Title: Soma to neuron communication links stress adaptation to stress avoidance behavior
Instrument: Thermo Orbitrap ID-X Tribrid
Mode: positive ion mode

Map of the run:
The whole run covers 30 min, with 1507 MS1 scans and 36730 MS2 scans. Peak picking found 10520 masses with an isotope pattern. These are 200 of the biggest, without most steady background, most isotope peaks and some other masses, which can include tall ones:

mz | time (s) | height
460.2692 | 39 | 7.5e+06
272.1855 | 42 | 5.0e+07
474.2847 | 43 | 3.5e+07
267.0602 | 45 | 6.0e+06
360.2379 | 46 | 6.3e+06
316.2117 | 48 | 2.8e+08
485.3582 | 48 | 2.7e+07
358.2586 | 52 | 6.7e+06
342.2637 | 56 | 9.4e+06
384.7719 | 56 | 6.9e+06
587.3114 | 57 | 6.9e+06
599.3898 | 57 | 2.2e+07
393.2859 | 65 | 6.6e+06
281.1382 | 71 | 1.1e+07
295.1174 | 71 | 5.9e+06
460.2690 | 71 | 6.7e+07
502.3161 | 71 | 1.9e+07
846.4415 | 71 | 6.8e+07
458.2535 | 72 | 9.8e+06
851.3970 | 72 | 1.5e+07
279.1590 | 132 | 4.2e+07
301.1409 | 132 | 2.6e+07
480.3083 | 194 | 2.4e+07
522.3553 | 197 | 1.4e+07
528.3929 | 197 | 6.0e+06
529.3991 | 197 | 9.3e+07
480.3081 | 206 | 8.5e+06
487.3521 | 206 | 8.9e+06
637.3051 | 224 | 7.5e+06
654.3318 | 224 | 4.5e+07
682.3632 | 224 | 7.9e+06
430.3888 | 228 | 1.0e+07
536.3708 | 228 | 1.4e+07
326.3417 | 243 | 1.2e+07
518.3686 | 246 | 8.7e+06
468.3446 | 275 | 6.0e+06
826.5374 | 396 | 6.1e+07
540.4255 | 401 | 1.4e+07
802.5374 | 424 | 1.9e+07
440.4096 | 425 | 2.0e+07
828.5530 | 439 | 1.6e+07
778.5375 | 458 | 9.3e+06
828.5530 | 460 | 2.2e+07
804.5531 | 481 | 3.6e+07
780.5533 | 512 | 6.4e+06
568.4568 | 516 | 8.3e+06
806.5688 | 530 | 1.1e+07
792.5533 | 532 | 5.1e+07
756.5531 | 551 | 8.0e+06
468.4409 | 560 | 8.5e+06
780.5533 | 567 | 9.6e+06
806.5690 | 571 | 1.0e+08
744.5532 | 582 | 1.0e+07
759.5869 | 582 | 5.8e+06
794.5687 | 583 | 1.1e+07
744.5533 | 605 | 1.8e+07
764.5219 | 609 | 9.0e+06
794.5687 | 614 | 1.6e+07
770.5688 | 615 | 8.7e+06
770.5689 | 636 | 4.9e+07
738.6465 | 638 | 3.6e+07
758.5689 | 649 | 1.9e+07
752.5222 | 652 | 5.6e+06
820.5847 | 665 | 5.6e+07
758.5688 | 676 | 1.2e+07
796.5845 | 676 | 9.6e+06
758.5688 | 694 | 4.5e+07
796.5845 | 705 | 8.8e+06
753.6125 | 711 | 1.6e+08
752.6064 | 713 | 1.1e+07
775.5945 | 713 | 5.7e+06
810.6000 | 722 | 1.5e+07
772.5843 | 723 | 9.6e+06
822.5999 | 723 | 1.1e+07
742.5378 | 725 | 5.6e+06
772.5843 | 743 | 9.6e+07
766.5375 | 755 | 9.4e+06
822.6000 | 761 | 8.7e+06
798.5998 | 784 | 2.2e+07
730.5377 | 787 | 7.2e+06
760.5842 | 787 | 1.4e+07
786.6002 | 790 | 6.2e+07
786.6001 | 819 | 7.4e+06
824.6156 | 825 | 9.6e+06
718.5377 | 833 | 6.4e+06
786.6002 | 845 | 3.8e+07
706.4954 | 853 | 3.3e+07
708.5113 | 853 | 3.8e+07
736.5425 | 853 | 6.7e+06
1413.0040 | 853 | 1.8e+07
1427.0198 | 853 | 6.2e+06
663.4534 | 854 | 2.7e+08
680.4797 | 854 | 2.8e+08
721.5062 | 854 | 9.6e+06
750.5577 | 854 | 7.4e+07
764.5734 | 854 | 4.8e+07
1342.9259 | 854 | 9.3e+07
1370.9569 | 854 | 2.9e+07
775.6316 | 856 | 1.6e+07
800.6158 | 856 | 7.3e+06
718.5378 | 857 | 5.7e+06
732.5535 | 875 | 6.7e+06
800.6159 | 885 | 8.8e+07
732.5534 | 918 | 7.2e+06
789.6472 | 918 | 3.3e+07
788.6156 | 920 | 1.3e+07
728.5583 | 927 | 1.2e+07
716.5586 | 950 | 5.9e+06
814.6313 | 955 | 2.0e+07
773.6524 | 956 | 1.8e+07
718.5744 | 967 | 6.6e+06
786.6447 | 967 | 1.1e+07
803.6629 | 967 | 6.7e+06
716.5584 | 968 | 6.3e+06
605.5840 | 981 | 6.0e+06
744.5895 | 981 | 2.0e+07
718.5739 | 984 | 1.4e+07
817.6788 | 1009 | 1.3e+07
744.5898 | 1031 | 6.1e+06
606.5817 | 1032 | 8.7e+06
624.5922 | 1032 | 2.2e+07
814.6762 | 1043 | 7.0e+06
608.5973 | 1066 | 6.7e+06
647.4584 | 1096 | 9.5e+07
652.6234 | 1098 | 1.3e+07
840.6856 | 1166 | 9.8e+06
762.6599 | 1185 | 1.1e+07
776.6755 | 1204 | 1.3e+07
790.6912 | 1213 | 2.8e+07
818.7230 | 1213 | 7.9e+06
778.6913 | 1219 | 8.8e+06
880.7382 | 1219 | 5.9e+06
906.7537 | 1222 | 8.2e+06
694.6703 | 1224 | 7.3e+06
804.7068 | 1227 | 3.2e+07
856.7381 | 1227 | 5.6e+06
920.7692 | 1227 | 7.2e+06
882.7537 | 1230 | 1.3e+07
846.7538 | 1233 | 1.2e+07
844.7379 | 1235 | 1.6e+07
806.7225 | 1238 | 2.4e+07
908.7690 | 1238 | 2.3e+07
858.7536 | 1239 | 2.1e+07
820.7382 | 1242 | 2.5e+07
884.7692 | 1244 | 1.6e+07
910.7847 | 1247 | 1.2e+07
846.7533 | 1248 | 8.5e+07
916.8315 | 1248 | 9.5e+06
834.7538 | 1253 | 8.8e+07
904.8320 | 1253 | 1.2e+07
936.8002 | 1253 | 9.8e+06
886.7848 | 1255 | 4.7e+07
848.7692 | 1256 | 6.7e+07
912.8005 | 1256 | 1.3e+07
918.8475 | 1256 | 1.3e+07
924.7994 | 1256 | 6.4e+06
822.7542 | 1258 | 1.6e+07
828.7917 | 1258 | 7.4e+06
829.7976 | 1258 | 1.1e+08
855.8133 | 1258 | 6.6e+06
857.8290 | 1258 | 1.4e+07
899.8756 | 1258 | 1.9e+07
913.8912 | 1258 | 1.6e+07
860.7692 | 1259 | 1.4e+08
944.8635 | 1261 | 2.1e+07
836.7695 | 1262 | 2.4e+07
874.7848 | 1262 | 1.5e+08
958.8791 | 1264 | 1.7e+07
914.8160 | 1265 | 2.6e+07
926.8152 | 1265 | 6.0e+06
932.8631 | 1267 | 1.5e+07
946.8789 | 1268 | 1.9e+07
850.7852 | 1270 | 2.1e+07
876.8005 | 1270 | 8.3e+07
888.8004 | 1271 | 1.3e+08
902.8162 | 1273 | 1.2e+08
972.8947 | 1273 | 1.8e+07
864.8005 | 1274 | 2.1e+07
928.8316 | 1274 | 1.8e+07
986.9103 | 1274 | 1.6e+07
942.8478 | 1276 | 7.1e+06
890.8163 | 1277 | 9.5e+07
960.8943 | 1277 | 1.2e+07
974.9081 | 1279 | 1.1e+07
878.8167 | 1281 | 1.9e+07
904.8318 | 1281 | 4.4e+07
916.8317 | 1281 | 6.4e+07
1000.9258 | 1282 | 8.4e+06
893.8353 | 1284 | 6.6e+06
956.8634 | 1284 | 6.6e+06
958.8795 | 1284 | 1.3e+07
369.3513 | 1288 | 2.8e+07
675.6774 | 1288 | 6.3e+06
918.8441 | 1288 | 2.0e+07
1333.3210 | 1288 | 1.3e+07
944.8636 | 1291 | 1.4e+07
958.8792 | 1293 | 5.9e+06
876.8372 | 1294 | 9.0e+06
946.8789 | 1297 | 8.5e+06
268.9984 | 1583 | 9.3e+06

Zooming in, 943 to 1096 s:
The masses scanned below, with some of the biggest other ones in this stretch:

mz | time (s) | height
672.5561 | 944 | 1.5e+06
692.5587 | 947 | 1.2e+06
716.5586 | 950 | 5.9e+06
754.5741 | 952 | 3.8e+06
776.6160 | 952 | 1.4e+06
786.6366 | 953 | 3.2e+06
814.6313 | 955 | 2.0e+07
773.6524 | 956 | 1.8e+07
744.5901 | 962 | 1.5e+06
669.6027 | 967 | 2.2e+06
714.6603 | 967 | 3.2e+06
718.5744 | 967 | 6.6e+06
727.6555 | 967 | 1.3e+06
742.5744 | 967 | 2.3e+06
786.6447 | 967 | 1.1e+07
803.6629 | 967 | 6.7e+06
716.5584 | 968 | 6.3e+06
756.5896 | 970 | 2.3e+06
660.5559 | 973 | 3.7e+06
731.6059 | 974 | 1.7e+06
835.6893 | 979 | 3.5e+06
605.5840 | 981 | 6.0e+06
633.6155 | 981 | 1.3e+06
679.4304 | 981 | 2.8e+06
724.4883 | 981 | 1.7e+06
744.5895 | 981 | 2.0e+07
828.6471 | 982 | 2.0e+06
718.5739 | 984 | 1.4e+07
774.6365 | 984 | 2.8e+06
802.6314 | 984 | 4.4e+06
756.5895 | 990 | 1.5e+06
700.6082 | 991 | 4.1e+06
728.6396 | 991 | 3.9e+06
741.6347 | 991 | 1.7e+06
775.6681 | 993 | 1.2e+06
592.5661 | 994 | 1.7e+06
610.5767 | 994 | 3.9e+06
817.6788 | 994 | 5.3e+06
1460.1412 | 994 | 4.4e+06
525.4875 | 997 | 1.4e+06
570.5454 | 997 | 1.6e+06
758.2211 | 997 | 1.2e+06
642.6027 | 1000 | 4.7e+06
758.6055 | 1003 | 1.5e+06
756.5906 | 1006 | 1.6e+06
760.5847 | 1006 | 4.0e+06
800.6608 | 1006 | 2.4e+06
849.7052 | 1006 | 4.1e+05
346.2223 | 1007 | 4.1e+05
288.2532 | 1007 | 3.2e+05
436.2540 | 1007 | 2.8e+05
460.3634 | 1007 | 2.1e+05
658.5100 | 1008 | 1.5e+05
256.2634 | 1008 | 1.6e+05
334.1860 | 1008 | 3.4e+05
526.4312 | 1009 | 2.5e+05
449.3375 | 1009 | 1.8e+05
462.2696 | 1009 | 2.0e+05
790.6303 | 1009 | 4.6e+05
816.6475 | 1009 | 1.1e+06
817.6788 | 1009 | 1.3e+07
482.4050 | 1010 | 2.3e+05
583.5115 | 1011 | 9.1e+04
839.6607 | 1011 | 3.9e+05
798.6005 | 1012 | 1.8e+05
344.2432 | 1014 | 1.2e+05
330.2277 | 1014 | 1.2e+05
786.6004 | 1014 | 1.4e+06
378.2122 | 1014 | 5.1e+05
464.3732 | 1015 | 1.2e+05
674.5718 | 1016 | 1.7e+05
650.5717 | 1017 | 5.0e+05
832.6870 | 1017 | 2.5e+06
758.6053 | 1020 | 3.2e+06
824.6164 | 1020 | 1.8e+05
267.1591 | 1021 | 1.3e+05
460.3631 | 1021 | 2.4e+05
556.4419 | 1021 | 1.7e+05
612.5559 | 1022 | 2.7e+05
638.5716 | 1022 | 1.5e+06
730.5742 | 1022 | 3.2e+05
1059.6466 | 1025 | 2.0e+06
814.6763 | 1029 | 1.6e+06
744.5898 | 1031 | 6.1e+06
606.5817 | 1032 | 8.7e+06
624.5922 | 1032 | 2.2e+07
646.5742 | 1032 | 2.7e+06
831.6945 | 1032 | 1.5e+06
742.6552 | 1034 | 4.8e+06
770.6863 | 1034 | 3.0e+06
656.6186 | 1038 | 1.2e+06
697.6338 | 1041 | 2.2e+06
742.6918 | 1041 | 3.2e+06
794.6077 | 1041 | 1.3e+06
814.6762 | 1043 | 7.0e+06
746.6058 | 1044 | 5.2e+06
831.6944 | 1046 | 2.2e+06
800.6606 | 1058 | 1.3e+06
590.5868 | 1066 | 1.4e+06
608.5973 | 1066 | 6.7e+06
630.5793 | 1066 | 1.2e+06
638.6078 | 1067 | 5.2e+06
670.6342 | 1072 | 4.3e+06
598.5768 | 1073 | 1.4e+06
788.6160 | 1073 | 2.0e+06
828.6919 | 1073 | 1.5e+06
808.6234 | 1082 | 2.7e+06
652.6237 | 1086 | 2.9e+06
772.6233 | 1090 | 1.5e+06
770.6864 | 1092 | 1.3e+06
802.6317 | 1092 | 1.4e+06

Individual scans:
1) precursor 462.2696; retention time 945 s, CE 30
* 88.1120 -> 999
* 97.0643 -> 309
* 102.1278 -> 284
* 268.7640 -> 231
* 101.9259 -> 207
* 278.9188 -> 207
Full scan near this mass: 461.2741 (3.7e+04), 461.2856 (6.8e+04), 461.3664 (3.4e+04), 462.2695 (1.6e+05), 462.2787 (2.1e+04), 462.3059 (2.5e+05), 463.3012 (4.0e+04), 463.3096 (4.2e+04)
Candidate ion formulas, none certain: C22H40NO9+, score 0.65. Low-mass fragments fit 102.1278 C6H16N+, 97.0643 C6H9O+, 88.1120 C5H14N+. The spectrum may be mixed.

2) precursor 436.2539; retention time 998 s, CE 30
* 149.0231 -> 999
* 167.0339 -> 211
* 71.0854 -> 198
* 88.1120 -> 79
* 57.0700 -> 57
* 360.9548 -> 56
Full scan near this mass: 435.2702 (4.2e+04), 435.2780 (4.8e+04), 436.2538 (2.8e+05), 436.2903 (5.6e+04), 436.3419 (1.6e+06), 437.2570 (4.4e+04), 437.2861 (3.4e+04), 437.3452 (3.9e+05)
Low-mass fragments fit 88.1120 C5H14N+, 71.0854 C5H11+, 57.0700 C4H9+. The spectrum may be mixed.

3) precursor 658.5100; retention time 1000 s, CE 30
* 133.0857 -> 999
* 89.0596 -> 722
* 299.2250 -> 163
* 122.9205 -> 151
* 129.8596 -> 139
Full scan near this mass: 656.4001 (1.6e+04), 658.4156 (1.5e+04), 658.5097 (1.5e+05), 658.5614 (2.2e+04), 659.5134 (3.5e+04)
C33H72NO11+; most likely C33H68O11 as [M+NH4]+. No structure assigned.
Peak formulas, by exact mass: m/z 89.0596 C4H9O2+; m/z 133.0857 C6H13O3+
Chance of each structure for C33H68O11 [M+NH4]+: C13-Alcohol-10-ethoxylate, CCCCCCCCCCCCCOCCOCCOCCOCCOCCOCCOCCOCCOCCOCCO 0.21; other 0.79

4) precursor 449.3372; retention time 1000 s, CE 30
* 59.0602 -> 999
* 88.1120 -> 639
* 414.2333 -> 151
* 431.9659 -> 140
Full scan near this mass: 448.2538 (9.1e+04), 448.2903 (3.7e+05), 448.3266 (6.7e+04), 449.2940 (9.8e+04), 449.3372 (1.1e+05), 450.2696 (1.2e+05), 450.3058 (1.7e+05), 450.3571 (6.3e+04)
Best ion formula, uncertain: C26H45N2O4+. This scan alone may not settle the call. The spectrum may be mixed.
Peak formulas, by exact mass: m/z 59.0602 C2H7N2+; m/z 88.1120 C5H14N+

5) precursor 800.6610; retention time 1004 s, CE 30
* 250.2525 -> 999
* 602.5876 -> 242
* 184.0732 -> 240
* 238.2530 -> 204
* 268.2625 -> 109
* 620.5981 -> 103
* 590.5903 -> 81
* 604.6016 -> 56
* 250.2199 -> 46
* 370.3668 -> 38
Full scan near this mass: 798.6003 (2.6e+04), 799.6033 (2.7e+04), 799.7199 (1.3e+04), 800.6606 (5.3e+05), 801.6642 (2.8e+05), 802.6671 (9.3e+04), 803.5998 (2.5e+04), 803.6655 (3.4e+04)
Lipid HexCer 40:1;O3 (C46H89NO9, [M+H]+); chains and positions are not fixed.
Peak formulas, by exact mass: m/z 238.2530 C16H32N+; m/z 250.2525 C17H32N+; m/z 268.2625 C17H34NO+; m/z 602.5876 C40H76NO2+ loss of C6H14O7; m/z 604.6016 C40H78NO2+ loss of C6H12O7; m/z 620.5981 C40H78NO3+ loss of C6H12O6

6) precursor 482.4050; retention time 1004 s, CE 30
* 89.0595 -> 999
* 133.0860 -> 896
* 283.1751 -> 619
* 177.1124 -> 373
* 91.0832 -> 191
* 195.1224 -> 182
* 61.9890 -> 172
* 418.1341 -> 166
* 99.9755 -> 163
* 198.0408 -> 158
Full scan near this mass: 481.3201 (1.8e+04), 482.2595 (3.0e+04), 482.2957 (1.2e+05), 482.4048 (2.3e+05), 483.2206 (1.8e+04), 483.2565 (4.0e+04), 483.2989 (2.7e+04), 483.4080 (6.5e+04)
C25H56NO7+; most likely C25H52O7 as [M+NH4]+. No structure assigned. Class: Organooxygen compounds.
Peak formulas, by exact mass: m/z 195.1224 C8H19O5+; m/z 283.1751 C12H27O7+ loss of C13H29N
Chance of each structure for C25H52O7 [M+NH4]+: CCCCCCCCCCCCCOCCOCCOCCOCCOCCOCCO 0.28; CCCCCCCCCCCC(C)OCCOCCOCCOCCOCCOCCO (in silico) 0.06; other 0.66

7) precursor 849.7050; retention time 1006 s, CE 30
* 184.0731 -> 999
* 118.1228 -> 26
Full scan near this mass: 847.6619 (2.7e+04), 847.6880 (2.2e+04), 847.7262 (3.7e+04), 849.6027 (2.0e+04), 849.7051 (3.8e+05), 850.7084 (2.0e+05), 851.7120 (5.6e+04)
Ion formula C47H98N2O8P+; adduct and structure open.
Peak formulas, by exact mass: m/z 184.0731 C5H15NO4P+

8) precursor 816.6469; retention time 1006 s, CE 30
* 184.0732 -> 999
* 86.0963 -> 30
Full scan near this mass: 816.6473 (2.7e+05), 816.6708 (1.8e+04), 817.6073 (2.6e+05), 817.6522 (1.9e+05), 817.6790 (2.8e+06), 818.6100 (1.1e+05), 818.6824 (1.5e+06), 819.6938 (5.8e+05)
C46H91NO8P+; most likely C46H90NO8P as [M+H]+. No structure assigned. Class: Glycerophospholipids.
Peak formulas, by exact mass: m/z 184.0732 C5H15NO4P+

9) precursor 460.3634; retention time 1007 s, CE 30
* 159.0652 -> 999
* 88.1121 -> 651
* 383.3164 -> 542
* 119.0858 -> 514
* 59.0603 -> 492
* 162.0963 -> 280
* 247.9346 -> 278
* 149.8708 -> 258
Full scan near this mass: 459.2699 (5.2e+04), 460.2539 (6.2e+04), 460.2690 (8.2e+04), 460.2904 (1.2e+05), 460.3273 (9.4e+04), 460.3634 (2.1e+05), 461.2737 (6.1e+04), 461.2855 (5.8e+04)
Ion formula C25H50NO6+; adduct and structure open.
Peak formulas, by exact mass: m/z 119.0858 C9H11+; m/z 159.0652 C7H11O4+

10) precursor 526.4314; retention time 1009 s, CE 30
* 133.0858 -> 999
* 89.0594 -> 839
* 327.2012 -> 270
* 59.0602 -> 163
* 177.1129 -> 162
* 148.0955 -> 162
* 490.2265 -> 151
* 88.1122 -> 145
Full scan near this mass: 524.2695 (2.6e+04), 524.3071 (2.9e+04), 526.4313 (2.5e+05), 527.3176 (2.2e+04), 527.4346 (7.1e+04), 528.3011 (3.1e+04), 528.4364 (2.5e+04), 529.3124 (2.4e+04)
C27H60NO8+; most likely C27H56O8 as [M+NH4]+. No structure assigned. Class: Organooxygen compounds.
Peak formulas, by exact mass: m/z 327.2012 C14H31O8+ loss of C13H29N
Chance of each structure for C27H56O8 [M+NH4]+: CCCCCCCCCCCCCOCCOCCOCCOCCOCCOCCOCCO 0.19; CCCCCCCCCCCC(C)OCCOCCOCCOCCOCCOCCOCCO (in silico) 0.10; other 0.71

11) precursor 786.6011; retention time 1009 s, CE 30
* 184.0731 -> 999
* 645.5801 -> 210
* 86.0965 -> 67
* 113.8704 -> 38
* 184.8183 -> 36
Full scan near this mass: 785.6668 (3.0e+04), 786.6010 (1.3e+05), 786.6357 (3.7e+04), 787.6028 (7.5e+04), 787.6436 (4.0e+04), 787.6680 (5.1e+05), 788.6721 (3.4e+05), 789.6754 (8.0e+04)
Ion formula C44H85NO8P+; adduct and structure open. Class: Glycerophospholipids.
Peak formulas, by exact mass: m/z 86.0965 C5H12N+; m/z 184.0731 C5H15NO4P+; m/z 645.5801 C42H77O4+ loss of C2H8NO4P

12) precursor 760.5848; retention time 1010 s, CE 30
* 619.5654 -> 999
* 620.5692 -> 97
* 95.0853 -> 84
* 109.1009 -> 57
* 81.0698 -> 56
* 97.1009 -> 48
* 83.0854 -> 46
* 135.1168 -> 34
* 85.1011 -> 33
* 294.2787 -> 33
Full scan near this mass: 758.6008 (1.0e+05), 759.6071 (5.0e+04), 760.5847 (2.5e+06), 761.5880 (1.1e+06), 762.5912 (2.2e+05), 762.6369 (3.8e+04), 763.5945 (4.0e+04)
Fragments are those of a phosphatidylethanolamine. Mass fits PE 37:1, C42H82NO8P, as [M+H]+.
Peak formulas, by exact mass: m/z 81.0698 C6H9+; m/z 83.0854 C6H11+; m/z 95.0853 C7H11+; m/z 97.1009 C7H13+; m/z 109.1009 C8H13+; m/z 619.5654 C40H75O4+ loss of C2H8NO4P

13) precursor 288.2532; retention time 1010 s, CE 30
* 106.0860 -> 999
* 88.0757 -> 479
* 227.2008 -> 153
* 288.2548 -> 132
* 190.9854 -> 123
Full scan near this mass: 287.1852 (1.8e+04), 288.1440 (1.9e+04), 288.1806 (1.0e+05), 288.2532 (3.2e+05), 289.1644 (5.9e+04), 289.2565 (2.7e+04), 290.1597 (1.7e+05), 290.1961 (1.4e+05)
Lauryl diethanolamide, CCCCCCCCCCCC(=O)N(CCO)CCO or a close isomer (C16H33NO3, [M+H]+). Class: Fatty Acyls.
Peak formulas, by exact mass: m/z 88.0757 C4H10NO+; m/z 106.0860 C4H12NO2+ loss of C12H22O; m/z 227.2008 C14H27O2+ loss of C2H7NO; m/z 288.2548 C16H34NO3+ precursor
Chance of each structure for C16H33NO3 [M+H]+: Lauryl diethanolamide, CCCCCCCCCCCC(=O)N(CCO)CCO 0.16; other 0.84

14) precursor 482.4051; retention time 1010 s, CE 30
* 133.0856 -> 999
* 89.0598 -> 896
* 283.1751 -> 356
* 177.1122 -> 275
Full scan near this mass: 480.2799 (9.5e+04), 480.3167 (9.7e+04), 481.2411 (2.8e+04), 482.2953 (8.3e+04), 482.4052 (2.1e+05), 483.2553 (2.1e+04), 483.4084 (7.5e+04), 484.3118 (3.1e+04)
C25H56NO7+; most likely C25H52O7 as [M+NH4]+. No structure assigned. Class: Organooxygen compounds.
Peak formulas, by exact mass: m/z 283.1751 C12H27O7+ loss of C13H29N
Chance of each structure for C25H52O7 [M+NH4]+: CCCCCCCCCCCCCOCCOCCOCCOCCOCCOCCO 0.28; CCCCCCCCCCCC(C)OCCOCCOCCOCCOCCOCCO (in silico) 0.06; other 0.66

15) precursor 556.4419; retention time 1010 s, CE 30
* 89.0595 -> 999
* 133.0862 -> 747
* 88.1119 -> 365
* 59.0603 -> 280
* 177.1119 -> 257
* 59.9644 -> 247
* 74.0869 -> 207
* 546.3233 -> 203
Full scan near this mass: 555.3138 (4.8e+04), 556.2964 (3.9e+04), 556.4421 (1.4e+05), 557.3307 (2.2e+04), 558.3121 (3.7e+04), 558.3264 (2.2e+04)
Ion formula C28H62NO9+; adduct and structure open.
Peak formulas, by exact mass: m/z 89.0595 C4H9O2+; m/z 133.0862 C6H13O3+; m/z 177.1119 C8H17O4+

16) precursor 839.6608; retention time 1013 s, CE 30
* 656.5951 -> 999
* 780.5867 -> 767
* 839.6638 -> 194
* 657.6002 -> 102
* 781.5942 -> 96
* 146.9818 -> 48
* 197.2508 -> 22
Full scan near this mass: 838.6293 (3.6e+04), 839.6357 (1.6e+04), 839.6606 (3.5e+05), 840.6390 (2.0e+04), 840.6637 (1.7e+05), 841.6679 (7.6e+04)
Probably SM 41:1;O3, C46H93N2O7P, as [M+Na]+.
Peak formulas, by exact mass: m/z 146.9818 C2H5NaO4P+; m/z 780.5867 C43H84NNaO7P+ loss of C3H9N; m/z 839.6638 C46H93N2NaO7P+ precursor

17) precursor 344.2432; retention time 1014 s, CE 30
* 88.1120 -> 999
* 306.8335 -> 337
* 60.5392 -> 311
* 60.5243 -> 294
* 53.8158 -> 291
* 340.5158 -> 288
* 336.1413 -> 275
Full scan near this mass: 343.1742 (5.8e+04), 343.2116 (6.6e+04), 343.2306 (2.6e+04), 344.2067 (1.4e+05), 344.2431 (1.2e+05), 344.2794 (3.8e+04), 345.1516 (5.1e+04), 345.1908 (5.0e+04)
Best ion formula, uncertain: C18H34NO5+. This ion alone may not settle the call. Much of the strong signal is not assigned to this ion. The spectrum may be mixed.

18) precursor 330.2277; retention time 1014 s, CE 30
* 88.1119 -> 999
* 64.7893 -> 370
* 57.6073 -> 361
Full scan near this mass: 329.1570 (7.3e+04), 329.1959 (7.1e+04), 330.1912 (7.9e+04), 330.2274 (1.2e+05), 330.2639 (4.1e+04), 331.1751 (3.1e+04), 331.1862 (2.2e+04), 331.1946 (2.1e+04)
Best ion formula, uncertain: C17H32NO5+. This scan alone may not settle the call. The spectrum may be mixed.
Peak formulas, by exact mass: m/z 88.1119 C5H14N+
Chance of each structure for C17H28O5 [M+NH4]+: Arteether, CCOC1OC2OC3(C)CCC4C(C)CCC(C1C)C24OO3 0.21; other 0.79

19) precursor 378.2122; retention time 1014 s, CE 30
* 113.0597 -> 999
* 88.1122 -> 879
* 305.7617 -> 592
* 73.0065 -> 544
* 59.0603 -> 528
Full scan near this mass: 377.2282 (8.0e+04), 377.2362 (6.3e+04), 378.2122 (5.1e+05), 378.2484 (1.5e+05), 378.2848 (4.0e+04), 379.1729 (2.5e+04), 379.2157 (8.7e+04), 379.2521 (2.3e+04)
Ion formula C17H32NO8+; adduct and structure open. This scan alone may not settle the call.
Peak formulas, by exact mass: m/z 88.1122 C5H14N+; m/z 113.0597 C6H9O2+

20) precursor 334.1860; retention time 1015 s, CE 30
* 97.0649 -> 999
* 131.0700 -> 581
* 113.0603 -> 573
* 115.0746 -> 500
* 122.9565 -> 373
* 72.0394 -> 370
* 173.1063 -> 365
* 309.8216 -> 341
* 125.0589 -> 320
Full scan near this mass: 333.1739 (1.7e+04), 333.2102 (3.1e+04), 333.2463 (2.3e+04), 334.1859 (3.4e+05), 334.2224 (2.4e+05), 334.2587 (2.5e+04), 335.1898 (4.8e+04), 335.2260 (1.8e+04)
Best ion formula, uncertain: C15H28NO7+. This scan alone may not settle the call.
Peak formulas, by exact mass: m/z 97.0649 C6H9O+; m/z 113.0603 C6H9O2+; m/z 115.0746 C6H11O2+; m/z 125.0589 C7H9O2+; m/z 131.0700 C6H11O3+

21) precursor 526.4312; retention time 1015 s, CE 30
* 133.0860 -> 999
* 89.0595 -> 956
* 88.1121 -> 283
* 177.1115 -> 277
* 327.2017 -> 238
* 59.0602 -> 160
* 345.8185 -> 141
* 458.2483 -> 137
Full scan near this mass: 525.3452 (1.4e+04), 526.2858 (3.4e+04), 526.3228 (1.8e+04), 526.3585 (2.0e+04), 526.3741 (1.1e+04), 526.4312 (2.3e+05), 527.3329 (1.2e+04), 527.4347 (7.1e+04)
Ion formula C27H60NO8+; adduct and structure open. Class: Organooxygen compounds.
Peak formulas, by exact mass: m/z 327.2017 C14H31O8+ loss of C13H29N

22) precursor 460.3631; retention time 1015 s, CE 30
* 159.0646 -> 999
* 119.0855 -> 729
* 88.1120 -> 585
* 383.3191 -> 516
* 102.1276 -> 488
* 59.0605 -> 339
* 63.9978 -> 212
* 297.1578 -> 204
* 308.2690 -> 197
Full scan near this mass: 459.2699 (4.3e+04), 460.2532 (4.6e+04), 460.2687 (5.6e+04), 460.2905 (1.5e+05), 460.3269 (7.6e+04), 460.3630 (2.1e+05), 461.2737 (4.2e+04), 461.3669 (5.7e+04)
Ion formula C25H50NO6+; adduct and structure open.
Peak formulas, by exact mass: m/z 119.0855 C9H11+; m/z 159.0646 C7H11O4+

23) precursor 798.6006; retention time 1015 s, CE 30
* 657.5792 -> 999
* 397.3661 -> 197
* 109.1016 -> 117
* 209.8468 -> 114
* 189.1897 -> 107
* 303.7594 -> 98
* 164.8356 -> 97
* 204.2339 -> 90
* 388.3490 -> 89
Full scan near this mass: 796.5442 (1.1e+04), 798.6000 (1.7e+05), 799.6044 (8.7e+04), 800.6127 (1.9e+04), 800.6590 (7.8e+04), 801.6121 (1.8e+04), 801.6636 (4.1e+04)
[M+H]+ of PE 40:3, C45H84NO8P (rule-based lipid annotation).
Peak formulas, by exact mass: m/z 109.1016 C8H13+; m/z 397.3661 C25H49O3+; m/z 657.5792 C43H77O4+ loss of C2H8NO4P

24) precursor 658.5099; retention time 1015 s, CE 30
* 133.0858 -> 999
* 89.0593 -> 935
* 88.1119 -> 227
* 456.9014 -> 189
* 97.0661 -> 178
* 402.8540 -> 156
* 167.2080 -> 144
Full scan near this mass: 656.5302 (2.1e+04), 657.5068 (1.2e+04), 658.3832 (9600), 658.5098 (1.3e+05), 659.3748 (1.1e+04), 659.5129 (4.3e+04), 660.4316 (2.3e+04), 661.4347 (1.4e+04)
Best ion formula, uncertain: C33H72NO11+. Class: Organooxygen compounds.
Peak formulas, by exact mass: m/z 89.0593 C4H9O2+; m/z 133.0858 C6H13O3+

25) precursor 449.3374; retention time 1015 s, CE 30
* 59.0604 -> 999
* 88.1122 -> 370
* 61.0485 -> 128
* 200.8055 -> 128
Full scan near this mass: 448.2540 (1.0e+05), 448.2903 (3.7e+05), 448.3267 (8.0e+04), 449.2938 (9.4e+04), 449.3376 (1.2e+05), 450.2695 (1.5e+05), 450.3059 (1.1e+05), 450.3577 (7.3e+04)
Best ion formula, uncertain: C26H45N2O4+. This scan alone may not settle the call. The spectrum may be mixed.
Peak formulas, by exact mass: m/z 59.0604 C2H7N2+; m/z 88.1122 C5H14N+

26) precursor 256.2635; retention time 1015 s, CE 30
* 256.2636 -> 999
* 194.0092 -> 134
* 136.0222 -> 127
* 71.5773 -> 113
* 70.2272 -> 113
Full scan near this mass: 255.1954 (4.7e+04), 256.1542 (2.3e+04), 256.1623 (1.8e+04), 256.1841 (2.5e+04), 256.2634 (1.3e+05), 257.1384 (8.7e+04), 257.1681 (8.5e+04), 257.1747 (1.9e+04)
Best ion formula, uncertain: C16H34NO+. May be an in-source fragment.

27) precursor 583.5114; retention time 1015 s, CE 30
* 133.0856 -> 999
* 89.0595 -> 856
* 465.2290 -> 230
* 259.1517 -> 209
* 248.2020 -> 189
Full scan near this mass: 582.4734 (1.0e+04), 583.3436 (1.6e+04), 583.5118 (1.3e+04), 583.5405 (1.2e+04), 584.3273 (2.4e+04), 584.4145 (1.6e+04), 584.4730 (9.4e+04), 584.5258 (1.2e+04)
Low-mass fragments fit 133.0856 C6H13O3+, 89.0595 C4H9O2+. Often a marker: 133.0856 (polyethylene glycol unit), 89.0595 (polyethylene glycol unit); isomers are possible. The spectrum may be mixed.

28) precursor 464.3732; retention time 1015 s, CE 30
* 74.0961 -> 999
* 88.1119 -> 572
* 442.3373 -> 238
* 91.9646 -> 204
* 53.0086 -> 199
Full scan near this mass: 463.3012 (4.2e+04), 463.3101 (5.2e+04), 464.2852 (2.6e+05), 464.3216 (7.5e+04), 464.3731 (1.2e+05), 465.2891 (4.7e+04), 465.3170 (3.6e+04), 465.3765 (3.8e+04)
Ion formula C28H50NO4+; adduct and structure open.
Peak formulas, by exact mass: m/z 74.0961 C4H12N+; m/z 88.1119 C5H14N+

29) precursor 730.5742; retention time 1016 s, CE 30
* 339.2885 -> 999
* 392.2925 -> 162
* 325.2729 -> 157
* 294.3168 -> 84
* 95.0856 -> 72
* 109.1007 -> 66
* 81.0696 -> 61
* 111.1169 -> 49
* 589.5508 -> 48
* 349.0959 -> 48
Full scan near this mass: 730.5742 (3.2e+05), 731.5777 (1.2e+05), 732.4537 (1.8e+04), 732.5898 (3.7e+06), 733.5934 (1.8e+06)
Ion formula C41H81NO7P+; adduct and structure open. Class: Glycerophospholipids.
Peak formulas, by exact mass: m/z 81.0696 C6H9+; m/z 95.0856 C7H11+; m/z 109.1007 C8H13+; m/z 111.1169 C8H15+; m/z 325.2729 C20H37O3+; m/z 339.2885 C21H39O3+; m/z 392.2925 C20H43NO4P+

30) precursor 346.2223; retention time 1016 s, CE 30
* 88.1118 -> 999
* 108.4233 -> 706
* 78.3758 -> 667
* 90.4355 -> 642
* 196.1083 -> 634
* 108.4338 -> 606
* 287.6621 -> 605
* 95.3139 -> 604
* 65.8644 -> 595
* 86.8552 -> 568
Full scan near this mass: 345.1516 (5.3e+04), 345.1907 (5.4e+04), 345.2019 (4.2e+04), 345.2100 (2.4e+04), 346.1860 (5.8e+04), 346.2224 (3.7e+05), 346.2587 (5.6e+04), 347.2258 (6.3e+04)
Ion formula C17H32NO6+; adduct and structure open. This scan alone may not settle the call. Much of the strong signal is not assigned to this ion.

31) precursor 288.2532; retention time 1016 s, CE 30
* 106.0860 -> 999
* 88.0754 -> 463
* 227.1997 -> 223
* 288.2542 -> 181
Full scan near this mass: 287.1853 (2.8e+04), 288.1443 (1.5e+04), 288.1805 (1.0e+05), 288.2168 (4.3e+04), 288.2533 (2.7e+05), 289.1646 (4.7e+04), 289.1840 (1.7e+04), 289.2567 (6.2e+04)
Lauryl diethanolamide, CCCCCCCCCCCC(=O)N(CCO)CCO or a close isomer (C16H33NO3, [M+H]+). Class: Fatty Acyls.
Peak formulas, by exact mass: m/z 88.0754 C4H10NO+; m/z 106.0860 C4H12NO2+ loss of C12H22O; m/z 227.1997 C14H27O2+ loss of C2H7NO; m/z 288.2542 C16H34NO3+ precursor
Chance of each structure for C16H33NO3 [M+H]+: Lauryl diethanolamide, CCCCCCCCCCCC(=O)N(CCO)CCO 0.16; other 0.84

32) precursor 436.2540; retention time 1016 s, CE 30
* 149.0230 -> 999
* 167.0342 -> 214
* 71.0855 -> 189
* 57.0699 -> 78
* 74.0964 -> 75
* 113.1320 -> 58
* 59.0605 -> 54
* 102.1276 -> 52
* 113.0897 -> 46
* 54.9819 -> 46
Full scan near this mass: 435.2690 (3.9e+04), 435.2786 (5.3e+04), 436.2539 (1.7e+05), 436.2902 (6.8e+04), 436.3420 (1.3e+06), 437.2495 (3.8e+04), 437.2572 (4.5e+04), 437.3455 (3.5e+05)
Low-mass fragments fit 113.1320 C8H17+, 102.1276 C6H16N+, 74.0964 C4H12N+, 71.0855 C5H11+, 59.0605 C2H7N2+, 57.0699 C4H9+. The spectrum may be mixed.

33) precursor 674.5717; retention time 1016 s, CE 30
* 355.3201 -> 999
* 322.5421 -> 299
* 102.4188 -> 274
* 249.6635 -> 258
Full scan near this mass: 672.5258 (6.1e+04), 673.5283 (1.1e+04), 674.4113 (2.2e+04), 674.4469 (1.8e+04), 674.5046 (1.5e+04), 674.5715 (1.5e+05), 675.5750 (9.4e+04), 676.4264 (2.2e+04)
Best ion formula, uncertain: C42H76NO5+.
Peak formulas, by exact mass: m/z 355.3201 C22H43O3+

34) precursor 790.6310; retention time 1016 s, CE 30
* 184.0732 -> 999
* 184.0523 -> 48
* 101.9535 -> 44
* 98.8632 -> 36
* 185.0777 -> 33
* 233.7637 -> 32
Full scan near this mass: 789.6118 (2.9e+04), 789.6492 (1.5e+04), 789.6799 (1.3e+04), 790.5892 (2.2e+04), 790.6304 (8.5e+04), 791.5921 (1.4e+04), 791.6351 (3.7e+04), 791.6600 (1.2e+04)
Level 3: PC 36:0 | C44H88NO8P | [M+H]+.
Peak formulas, by exact mass: m/z 184.0732 C5H15NO4P+

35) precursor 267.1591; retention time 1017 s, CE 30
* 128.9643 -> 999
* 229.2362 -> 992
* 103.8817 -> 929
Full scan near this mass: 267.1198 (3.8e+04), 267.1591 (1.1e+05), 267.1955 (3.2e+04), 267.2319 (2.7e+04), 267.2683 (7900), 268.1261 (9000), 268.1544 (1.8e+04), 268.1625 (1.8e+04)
Best ion formula, uncertain: C15H23O4+. This scan alone may not settle the call. Much of the strong signal is not assigned to this ion.

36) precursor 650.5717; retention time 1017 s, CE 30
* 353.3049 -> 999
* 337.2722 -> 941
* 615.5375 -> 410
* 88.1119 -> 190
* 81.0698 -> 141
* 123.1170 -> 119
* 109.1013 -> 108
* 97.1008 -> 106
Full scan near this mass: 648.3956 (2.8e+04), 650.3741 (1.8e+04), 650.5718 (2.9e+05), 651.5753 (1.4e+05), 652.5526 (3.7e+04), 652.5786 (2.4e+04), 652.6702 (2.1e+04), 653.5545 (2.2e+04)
C40H76NO5+; most likely C40H72O5 as [M+NH4]+. No structure assigned. Class: Glycerolipids.
Peak formulas, by exact mass: m/z 81.0698 C6H9+; m/z 97.1008 C7H13+; m/z 109.1013 C8H13+; m/z 123.1170 C9H15+; m/z 337.2722 C21H37O3+; m/z 353.3049 C22H41O3+

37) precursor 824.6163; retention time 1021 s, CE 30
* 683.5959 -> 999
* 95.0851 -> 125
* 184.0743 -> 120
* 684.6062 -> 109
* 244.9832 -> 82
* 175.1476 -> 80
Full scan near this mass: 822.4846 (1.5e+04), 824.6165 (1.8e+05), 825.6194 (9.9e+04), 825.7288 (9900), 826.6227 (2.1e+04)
Ion formula C47H87NO8P+; adduct and structure open. Class: Glycerophospholipids.
Peak formulas, by exact mass: m/z 95.0851 C7H11+; m/z 175.1476 C13H19+; m/z 244.9832 C8H6O7P+; m/z 683.5959 C45H79O4+ loss of C2H8NO4P; m/z 684.6062 C41H83NO4P+ loss of C6H4O4

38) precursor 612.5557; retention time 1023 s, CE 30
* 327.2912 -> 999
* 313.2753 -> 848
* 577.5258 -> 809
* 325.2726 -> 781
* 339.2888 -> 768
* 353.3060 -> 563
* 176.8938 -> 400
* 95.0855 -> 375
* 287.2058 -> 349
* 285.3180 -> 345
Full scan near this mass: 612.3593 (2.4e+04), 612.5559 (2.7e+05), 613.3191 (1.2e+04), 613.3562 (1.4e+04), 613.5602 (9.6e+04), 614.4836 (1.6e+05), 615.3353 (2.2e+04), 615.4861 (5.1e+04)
Ion formula C37H74NO5+; adduct and structure open. Class: Glycerolipids.
Peak formulas, by exact mass: m/z 95.0855 C7H11+; m/z 313.2753 C22H35N+•; m/z 325.2726 C20H37O3+; m/z 327.2912 C23H37N+•; m/z 339.2888 C21H39O3+

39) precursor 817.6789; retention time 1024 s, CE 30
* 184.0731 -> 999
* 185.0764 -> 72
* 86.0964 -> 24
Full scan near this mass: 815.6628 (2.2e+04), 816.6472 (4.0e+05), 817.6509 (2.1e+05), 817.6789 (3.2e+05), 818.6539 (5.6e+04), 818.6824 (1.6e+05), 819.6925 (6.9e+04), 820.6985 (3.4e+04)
Elutes with scan 16, and together they fit one molecule, C46H93N2O7P, as [M+Na]+ there and [M+H]+ here. Probably SM 41:1;O3, C46H93N2O7P, as [M+H]+. This ion alone may not settle the call.
Peak formulas, by exact mass: m/z 184.0731 C5H15NO4P+

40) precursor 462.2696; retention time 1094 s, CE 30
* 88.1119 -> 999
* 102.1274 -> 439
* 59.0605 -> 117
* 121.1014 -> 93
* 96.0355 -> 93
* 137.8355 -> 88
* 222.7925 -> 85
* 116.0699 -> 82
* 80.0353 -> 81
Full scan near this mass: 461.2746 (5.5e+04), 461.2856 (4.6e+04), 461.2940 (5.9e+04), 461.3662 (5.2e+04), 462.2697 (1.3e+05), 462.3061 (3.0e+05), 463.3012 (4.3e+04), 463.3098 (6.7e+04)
Candidate ion formulas, none certain: C22H40NO9+, score 0.50. Low-mass fragments fit 121.1014 C9H13+, 102.1274 C6H16N+, 88.1119 C5H14N+, 59.0605 C2H7N2+. The spectrum may be mixed.

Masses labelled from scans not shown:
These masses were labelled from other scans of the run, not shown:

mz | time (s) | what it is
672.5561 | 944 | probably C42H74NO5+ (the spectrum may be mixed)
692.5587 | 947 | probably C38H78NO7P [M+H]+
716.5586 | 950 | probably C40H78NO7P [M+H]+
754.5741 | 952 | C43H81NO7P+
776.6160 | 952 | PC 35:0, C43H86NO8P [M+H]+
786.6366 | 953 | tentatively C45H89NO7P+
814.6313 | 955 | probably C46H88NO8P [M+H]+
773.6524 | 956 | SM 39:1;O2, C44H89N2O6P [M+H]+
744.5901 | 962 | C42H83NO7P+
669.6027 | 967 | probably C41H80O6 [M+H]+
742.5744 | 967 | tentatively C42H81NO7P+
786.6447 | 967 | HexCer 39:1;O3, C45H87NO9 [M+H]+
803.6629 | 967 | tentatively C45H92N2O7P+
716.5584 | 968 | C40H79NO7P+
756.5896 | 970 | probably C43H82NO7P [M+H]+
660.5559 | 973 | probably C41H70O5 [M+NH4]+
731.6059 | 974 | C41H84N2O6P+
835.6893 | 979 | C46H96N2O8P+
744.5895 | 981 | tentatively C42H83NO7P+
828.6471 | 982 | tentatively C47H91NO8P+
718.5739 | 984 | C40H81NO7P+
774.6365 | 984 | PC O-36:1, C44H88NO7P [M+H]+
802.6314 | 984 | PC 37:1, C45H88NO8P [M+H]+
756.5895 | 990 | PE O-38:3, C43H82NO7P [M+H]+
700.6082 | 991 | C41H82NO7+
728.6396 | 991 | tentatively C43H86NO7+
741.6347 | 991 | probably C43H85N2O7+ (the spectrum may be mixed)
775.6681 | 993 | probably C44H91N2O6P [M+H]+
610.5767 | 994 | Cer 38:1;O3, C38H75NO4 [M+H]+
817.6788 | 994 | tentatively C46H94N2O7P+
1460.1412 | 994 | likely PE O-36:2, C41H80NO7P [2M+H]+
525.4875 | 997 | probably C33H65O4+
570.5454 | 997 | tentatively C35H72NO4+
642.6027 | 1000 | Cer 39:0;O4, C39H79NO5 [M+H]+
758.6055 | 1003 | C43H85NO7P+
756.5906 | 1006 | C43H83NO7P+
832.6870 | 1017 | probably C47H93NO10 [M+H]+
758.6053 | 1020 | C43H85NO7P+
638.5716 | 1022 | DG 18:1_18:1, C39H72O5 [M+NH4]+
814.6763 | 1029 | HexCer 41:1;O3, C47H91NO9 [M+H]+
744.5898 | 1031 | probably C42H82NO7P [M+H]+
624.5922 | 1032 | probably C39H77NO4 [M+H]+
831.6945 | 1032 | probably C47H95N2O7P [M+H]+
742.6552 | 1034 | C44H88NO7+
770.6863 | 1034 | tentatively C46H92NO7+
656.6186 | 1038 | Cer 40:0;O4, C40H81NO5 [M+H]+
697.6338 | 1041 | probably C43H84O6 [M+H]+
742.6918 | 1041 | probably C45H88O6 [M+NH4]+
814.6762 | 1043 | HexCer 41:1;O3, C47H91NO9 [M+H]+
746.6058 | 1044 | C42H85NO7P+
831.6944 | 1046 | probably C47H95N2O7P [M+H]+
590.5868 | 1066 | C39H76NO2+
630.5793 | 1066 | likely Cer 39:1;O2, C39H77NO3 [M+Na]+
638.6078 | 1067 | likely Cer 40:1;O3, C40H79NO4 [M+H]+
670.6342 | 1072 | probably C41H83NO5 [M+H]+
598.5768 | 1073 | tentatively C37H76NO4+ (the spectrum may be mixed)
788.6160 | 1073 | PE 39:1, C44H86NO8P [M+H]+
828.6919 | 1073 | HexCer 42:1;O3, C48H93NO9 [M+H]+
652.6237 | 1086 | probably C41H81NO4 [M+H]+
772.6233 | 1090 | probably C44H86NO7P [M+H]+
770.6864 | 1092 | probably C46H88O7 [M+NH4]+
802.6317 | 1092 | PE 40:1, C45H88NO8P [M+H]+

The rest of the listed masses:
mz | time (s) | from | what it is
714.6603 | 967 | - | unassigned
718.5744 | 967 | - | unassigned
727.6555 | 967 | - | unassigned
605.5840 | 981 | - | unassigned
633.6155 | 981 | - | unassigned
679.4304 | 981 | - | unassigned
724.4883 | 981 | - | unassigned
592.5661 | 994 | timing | probably [M+H-H2O]+ of the molecule that gives 610.5767 (Cer 38:1;O3)
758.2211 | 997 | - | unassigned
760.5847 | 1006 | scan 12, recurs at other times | PE 37:1, C42H82NO8P [M+H]+ (perhaps background, or a peak's tail)
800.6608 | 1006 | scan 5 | HexCer 40:1;O3, C46H89NO9 [M+H]+
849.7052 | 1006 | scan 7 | C47H98N2O8P+
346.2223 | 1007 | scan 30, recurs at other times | probably C17H32NO6+ (the spectrum may be mixed) (perhaps background, or a peak's tail)
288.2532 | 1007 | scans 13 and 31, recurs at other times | Lauryl diethanolamide or an isomer, C16H33NO3 [M+H]+, usually a lab contaminant (perhaps background, or a peak's tail)
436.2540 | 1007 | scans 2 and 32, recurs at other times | unassigned (perhaps background, or a peak's tail)
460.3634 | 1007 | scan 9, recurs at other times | C25H50NO6+ (perhaps background, or a peak's tail)
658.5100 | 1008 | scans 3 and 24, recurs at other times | probably C33H68O11 [M+NH4]+ (perhaps background, or a peak's tail)
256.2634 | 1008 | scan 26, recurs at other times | tentatively C16H34NO+ (perhaps background, or a peak's tail)
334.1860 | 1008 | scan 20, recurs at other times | tentatively C15H28NO7+ (perhaps background, or a peak's tail)
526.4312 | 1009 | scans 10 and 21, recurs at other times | probably C27H56O8 [M+NH4]+ (perhaps background, or a peak's tail)
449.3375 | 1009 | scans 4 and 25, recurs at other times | tentatively C26H45N2O4+ (the spectrum may be mixed) (perhaps background, or a peak's tail)
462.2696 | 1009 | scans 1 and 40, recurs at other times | unassigned (perhaps background, or a peak's tail)
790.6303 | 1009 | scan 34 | PC 36:0, C44H88NO8P [M+H]+
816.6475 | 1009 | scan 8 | probably C46H90NO8P [M+H]+
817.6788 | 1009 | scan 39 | likely SM 41:1;O3, C46H93N2O7P [M+H]+
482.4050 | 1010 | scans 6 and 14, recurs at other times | probably C25H52O7 [M+NH4]+ (perhaps background, or a peak's tail)
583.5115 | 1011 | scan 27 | unassigned
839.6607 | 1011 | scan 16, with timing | probably [M+Na]+ of the molecule that gives 817.6788 (likely SM 41:1;O3)
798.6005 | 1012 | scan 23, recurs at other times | PE 40:3, C45H84NO8P [M+H]+ (perhaps background, or a peak's tail)
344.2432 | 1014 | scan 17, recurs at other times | tentatively C18H34NO5+ (the spectrum may be mixed) (perhaps background, or a peak's tail)
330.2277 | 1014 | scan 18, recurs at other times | tentatively C17H32NO5+ (the spectrum may be mixed) (perhaps background, or a peak's tail)
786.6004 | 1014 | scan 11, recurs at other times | C44H85NO8P+ (perhaps background, or a peak's tail)
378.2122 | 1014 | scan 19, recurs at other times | probably C17H32NO8+ (perhaps background, or a peak's tail)
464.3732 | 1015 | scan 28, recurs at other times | C28H50NO4+ (perhaps background, or a peak's tail)
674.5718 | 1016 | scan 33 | tentatively C42H76NO5+
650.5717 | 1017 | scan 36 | probably C40H72O5 [M+NH4]+
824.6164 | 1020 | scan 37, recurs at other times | C47H87NO8P+ (perhaps background, or a peak's tail)
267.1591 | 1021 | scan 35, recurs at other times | tentatively C15H23O4+ (the spectrum may be mixed) (perhaps background, or a peak's tail)
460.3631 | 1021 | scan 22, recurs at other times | C25H50NO6+ (perhaps background, or a peak's tail)
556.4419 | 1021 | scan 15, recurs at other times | C28H62NO9+ (perhaps background, or a peak's tail)
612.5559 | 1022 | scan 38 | C37H74NO5+
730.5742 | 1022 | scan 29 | C41H81NO7P+
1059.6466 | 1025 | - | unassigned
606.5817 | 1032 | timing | probably [M+H-H2O]+ of the molecule that gives 624.5922 (C39H77NO4)
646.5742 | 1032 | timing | probably [M+Na]+ of the molecule that gives 624.5922 (C39H77NO4)
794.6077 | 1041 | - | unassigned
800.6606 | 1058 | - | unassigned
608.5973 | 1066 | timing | probably [M+H]+ of the molecule that gives 630.5793 (likely Cer 39:1;O2)
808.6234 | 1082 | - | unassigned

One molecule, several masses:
- At 994 s, 2 masses probably come from one molecule, Cer 38:1;O3 (C38H75NO4): 610.5767 [M+H]+ and 592.5661 [M+H-H2O]+.
- At 1009 s, 2 masses probably come from one molecule, likely SM 41:1;O3 (C46H93N2O7P): 817.6788 [M+H]+ and 839.6607 [M+Na]+.
- At 1032 s, 3 masses probably come from one molecule, C39H77NO4: 624.5922 [M+H]+, 646.5742 [M+Na]+ and 606.5817 [M+H-H2O]+.
- At 1066 s, 2 masses probably come from one molecule, likely Cer 39:1;O2 (C39H77NO3): 630.5793 [M+Na]+ and 608.5973 [M+H]+.